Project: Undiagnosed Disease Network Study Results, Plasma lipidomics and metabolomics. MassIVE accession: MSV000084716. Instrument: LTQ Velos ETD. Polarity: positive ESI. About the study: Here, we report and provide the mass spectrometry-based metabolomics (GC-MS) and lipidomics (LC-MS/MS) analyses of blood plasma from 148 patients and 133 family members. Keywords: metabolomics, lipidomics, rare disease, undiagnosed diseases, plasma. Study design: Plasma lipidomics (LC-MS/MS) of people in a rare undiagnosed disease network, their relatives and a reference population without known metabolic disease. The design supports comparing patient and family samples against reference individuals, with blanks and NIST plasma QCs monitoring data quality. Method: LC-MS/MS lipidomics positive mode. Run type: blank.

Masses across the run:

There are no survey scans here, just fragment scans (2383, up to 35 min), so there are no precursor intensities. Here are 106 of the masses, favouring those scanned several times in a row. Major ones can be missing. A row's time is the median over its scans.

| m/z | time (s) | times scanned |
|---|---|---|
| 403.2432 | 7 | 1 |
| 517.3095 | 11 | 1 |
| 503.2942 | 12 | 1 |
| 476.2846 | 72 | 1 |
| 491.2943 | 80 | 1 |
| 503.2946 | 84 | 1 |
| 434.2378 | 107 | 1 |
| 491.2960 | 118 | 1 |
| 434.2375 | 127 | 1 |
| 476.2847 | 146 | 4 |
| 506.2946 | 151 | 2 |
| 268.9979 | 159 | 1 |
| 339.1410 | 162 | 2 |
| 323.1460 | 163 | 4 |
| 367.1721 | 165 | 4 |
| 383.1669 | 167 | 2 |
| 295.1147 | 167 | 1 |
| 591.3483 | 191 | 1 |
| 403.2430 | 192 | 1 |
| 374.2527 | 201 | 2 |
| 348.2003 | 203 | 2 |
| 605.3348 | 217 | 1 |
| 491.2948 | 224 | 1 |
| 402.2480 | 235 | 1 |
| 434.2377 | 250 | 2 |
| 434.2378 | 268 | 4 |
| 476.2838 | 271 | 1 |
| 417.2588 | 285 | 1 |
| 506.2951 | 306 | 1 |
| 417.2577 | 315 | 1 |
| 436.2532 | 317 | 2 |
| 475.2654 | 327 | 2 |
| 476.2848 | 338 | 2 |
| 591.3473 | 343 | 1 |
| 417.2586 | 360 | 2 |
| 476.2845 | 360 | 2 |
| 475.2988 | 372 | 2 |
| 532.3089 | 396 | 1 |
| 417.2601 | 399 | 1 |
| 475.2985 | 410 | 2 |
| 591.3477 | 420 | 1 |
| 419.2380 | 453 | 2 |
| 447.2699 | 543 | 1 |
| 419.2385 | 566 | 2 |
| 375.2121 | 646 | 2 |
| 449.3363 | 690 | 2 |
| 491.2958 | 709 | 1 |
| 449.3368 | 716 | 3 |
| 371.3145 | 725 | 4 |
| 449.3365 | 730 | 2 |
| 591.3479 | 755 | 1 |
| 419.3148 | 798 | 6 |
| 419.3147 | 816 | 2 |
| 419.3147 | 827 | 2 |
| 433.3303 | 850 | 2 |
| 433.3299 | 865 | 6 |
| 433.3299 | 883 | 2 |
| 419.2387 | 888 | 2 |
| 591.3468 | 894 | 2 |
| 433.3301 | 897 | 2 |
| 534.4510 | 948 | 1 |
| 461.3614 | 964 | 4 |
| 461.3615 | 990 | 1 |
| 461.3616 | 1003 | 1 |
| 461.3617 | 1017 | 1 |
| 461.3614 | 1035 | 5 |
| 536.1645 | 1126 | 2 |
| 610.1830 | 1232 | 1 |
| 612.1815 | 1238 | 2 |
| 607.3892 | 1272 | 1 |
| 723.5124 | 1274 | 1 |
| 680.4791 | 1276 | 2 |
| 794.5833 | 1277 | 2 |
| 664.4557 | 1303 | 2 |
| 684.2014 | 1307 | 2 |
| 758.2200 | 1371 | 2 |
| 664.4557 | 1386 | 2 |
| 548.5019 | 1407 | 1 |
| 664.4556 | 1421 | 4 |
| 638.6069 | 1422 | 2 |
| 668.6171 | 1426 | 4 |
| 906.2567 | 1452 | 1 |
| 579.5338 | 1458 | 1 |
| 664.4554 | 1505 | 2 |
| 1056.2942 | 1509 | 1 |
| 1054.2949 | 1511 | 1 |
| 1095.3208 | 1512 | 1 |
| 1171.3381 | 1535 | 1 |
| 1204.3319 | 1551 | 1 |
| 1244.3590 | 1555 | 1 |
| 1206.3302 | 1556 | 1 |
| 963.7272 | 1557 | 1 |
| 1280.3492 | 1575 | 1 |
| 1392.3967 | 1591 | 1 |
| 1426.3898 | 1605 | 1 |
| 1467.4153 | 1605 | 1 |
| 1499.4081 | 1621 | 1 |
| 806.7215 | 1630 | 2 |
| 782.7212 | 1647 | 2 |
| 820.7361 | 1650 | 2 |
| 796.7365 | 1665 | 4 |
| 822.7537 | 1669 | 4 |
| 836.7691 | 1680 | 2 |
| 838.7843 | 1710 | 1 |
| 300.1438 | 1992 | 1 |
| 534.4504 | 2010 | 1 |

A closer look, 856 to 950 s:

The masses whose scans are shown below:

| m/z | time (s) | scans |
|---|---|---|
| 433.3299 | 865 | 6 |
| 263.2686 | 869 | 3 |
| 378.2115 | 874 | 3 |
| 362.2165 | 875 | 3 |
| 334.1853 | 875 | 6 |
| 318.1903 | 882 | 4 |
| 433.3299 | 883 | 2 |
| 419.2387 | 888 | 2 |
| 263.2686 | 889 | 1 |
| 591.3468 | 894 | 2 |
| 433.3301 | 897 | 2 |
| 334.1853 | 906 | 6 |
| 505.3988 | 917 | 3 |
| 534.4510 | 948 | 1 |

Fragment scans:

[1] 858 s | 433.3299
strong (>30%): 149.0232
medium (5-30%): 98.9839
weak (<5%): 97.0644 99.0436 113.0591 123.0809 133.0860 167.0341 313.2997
Tentative composition C27H45O4+.
Assigned peaks:
149.0232 = C8H5O3+
123.0809 = C8H11O+
113.0591 = C6H9O2+

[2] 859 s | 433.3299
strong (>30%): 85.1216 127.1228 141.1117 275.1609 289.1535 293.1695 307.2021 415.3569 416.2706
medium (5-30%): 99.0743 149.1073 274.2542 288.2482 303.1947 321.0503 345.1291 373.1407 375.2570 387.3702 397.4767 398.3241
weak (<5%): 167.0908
Tentative composition C27H45O4+. This scan alone may not settle the call. Some main peaks are unassigned, so the spectrum may be mixed.

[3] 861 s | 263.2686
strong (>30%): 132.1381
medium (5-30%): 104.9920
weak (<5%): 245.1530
Tentative composition C14H35N2O2+.
Assigned peaks:
132.1381 = C7H18NO+

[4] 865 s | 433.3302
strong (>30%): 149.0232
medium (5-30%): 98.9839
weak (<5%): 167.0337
Tentative composition C27H45O4+.
Assigned peaks:
149.0232 = C8H5O3+

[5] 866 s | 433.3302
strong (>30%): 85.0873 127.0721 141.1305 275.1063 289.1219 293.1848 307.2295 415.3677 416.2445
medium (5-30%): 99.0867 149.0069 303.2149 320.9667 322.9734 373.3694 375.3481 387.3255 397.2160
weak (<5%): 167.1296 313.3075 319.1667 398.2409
Tentative composition C27H45O4+. This scan alone may not settle the call. Some main peaks are unassigned, so the spectrum may be mixed.

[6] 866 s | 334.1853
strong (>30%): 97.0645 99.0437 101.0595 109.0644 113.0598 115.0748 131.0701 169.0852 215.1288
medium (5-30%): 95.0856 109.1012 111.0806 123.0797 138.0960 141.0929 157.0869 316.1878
Tentative composition C15H28NO7+. The call may need more than this one scan.
Assigned peaks:
169.0852 = C9H13O3+
131.0701 = C6H11O3+
123.0797 = C8H11O+
115.0748 = C6H11O2+
113.0598 = C6H9O2+
111.0806 = C7H11O+
109.1012 = C8H13+
109.0644 = C7H9O+
101.0595 = C5H9O2+
99.0437 = C5H7O2+
97.0645 = C6H9O+
95.0856 = C7H11+

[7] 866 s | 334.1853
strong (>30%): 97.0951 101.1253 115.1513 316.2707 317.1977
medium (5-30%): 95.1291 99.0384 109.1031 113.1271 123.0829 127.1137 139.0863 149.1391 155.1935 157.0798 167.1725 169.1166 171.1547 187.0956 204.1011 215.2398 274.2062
Small ions: 149.1391 C5H17N4O+, 139.0863 C7H11N2O+. Formula: undetermined. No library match.

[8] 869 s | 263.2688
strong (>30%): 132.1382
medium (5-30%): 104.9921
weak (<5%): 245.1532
Tentative composition C14H35N2O2+.
Assigned peaks:
132.1382 = C7H18NO+

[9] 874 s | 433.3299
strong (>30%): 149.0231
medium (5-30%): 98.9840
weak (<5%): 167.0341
Ion C27H45O4+, likely [M+H]+ of C27H44O4; structure open. Likely class: Benzene and substituted derivatives.
Possible structures for C27H44O4 [M+H]+ (probability):
2-O-decyl 1-O-nonyl benzene-1,2-dicarboxylate, CCCCCCCCCCOC(=O)c1ccccc1C(=O)OCCCCCCCCC, p=10%
not listed, p=90%
Assigned peaks:
149.0231 = C8H5O3+

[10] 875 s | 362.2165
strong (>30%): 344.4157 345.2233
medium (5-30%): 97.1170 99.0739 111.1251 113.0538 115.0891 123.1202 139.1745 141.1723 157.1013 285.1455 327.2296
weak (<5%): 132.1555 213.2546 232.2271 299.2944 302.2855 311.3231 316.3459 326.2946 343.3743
The ion is C17H32NO7+. This scan alone may not settle the call. Some main peaks are unassigned, so the spectrum may be mixed.

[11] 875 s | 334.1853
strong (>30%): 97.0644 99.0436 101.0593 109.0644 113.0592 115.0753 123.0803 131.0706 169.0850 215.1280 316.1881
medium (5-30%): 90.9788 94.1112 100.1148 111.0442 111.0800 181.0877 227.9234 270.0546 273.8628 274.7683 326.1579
Tentative composition C15H28NO7+. The call may need more than this one scan.
Assigned peaks:
215.1280 = C11H19O4+
181.0877 = C13H11N+•
169.0850 = C9H13O3+
131.0706 = C6H11O3+
123.0803 = C8H11O+
115.0753 = C6H11O2+
113.0592 = C6H9O2+
111.0800 = C7H11O+
111.0442 = C6H7O2+
109.0644 = C7H9O+
101.0593 = C5H9O2+
99.0436 = C5H7O2+
97.0644 = C6H9O+

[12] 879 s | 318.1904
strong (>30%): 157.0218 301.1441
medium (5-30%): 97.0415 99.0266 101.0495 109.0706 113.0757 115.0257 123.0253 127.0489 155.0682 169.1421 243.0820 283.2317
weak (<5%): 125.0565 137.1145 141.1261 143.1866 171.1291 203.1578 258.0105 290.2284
The ion is C15H28NO6+. This scan alone may not settle the call. Some main peaks are unassigned, so the spectrum may be mixed.

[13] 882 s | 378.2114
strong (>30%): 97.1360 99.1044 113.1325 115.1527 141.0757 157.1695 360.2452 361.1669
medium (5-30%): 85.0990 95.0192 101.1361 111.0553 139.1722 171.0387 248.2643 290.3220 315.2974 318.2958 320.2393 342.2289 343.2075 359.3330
Small ions: 157.1695 C9H21N2+, 113.1325 C8H17+, 111.0553 C5H7N2O+. Formula: undetermined. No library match.

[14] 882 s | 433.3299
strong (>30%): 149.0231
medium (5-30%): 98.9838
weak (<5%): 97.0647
Tentative composition C27H45O4+.
Assigned peaks:
149.0231 = C8H5O3+
97.0647 = C6H9O+

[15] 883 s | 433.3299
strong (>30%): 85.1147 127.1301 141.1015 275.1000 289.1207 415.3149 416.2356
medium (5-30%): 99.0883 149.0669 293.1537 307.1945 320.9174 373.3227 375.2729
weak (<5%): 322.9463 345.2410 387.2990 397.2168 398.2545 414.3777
Tentative composition C27H45O4+. This scan alone may not settle the call. Some main peaks are unassigned, so the spectrum may be mixed.

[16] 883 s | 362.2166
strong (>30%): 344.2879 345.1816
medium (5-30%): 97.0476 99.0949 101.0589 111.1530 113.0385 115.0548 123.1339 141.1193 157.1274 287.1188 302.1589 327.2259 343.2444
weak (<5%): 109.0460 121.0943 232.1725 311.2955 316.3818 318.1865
The ion is C17H32NO7+. This scan alone may not settle the call.

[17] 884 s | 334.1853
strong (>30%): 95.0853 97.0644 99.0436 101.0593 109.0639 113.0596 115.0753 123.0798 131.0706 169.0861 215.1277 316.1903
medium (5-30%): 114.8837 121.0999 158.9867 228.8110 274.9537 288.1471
Tentative composition C15H28NO7+. The call may need more than this one scan.
Assigned peaks:
215.1277 = C11H19O4+
169.0861 = C9H13O3+
131.0706 = C6H11O3+
123.0798 = C8H11O+
115.0753 = C6H11O2+
113.0596 = C6H9O2+
109.0639 = C7H9O+
101.0593 = C5H9O2+
99.0436 = C5H7O2+
97.0644 = C6H9O+
95.0853 = C7H11+

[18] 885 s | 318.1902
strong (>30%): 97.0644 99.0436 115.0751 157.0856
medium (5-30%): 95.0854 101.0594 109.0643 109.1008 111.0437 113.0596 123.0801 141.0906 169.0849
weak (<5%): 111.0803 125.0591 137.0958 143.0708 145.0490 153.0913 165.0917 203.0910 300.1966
Ion C15H28NO6+, likely [M+NH4]+ of C15H24O6; structure open.
Possible structures for C15H24O6 [M+NH4]+ (probability):
CC=COC1C(C2COC(C)(C)O2)OC2OC(C)(C)OC21, p=11%
not listed, p=89%
Assigned peaks:
169.0849 = C9H13O3+
157.0856 = C8H13O3+
153.0913 = C9H13O2+
141.0906 = C8H13O2+
137.0958 = C9H13O+
125.0591 = C7H9O2+
123.0801 = C8H11O+
115.0751 = C6H11O2+
113.0596 = C6H9O2+
111.0803 = C7H11O+
111.0437 = C6H7O2+
109.1008 = C8H13+
109.0643 = C7H9O+
101.0594 = C5H9O2+
99.0436 = C5H7O2+
97.0644 = C6H9O+
95.0854 = C7H11+

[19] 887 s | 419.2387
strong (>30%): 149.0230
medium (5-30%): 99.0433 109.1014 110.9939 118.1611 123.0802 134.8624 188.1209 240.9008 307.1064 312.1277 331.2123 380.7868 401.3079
Small ions: 123.0802 C8H11O+, 109.1014 C8H13+. Formula: undetermined. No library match.

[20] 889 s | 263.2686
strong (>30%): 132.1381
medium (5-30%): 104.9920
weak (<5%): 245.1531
Tentative composition C14H35N2O2+.
Assigned peaks:
132.1381 = C7H18NO+

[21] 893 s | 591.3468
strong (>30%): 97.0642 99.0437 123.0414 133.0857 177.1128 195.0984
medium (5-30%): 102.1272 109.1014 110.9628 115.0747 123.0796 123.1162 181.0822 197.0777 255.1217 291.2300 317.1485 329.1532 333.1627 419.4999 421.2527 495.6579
Small ions: 133.0857 C6H13O3+, 123.1162 C9H15+, 109.1014 C8H13+, 102.1272 C6H16N+, 99.0437 C5H7O2+. Formula: undetermined. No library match.

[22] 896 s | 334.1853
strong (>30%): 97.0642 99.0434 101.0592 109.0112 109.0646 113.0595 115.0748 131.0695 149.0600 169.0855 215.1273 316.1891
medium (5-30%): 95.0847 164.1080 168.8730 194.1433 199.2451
Tentative composition C15H28NO7+. The call may need more than this one scan.
Assigned peaks:
215.1273 = C11H19O4+
169.0855 = C9H13O3+
149.0600 = C9H9O2+
131.0695 = C6H11O3+
115.0748 = C6H11O2+
113.0595 = C6H9O2+
109.0646 = C7H9O+
101.0592 = C5H9O2+
99.0434 = C5H7O2+
97.0642 = C6H9O+
95.0847 = C7H11+

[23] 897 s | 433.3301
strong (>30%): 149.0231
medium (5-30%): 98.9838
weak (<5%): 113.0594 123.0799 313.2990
Tentative composition C27H45O4+.
Assigned peaks:
149.0231 = C8H5O3+
113.0594 = C6H9O2+

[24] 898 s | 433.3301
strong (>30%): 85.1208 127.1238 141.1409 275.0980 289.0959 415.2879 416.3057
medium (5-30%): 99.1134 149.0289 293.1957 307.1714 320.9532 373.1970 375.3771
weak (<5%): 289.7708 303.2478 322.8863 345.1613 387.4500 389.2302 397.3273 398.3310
Tentative composition C27H45O4+. This scan alone may not settle the call. Some main peaks are unassigned, so the spectrum may be mixed.

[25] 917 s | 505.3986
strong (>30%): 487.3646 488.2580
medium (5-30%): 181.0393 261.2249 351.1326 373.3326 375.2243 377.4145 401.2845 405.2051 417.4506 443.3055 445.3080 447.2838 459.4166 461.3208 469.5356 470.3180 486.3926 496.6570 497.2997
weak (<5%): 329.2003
Tentative composition C30H53N2O4+.

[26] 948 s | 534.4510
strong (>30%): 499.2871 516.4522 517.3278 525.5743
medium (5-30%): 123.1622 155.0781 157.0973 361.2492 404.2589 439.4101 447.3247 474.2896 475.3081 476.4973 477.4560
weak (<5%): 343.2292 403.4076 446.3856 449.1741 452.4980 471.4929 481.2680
Tentative composition C33H60NO4+. This scan alone may not settle the call. Some main peaks are unassigned, so the spectrum may be mixed.

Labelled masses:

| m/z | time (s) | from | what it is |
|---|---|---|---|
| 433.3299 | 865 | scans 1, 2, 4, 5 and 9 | probably C27H44O4 [M+H]+ |
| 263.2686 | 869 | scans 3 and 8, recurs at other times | tentatively C14H35N2O2+ (perhaps background, or a peak's tail) |
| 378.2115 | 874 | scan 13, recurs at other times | unknown (perhaps background, or a peak's tail) |
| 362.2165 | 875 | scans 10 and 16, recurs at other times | probably C17H32NO7+ (the spectrum may be mixed) (perhaps background, or a peak's tail) |
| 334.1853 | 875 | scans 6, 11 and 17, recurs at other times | tentatively C15H28NO7+ (perhaps background, or a peak's tail) |
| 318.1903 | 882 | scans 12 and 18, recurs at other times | probably C15H24O6 [M+NH4]+ (perhaps background, or a peak's tail) |
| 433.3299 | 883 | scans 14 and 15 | tentatively C27H45O4+ |
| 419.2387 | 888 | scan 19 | unknown |
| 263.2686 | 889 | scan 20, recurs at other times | tentatively C14H35N2O2+ (perhaps background, or a peak's tail) |
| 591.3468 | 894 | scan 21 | unknown |
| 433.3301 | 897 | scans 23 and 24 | tentatively C27H45O4+ |
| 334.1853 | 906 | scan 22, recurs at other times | tentatively C15H28NO7+ (perhaps background, or a peak's tail) |
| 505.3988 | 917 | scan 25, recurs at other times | tentatively C30H53N2O4+ (perhaps background, or a peak's tail) |
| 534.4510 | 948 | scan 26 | tentatively C33H60NO4+ (the spectrum may be mixed) |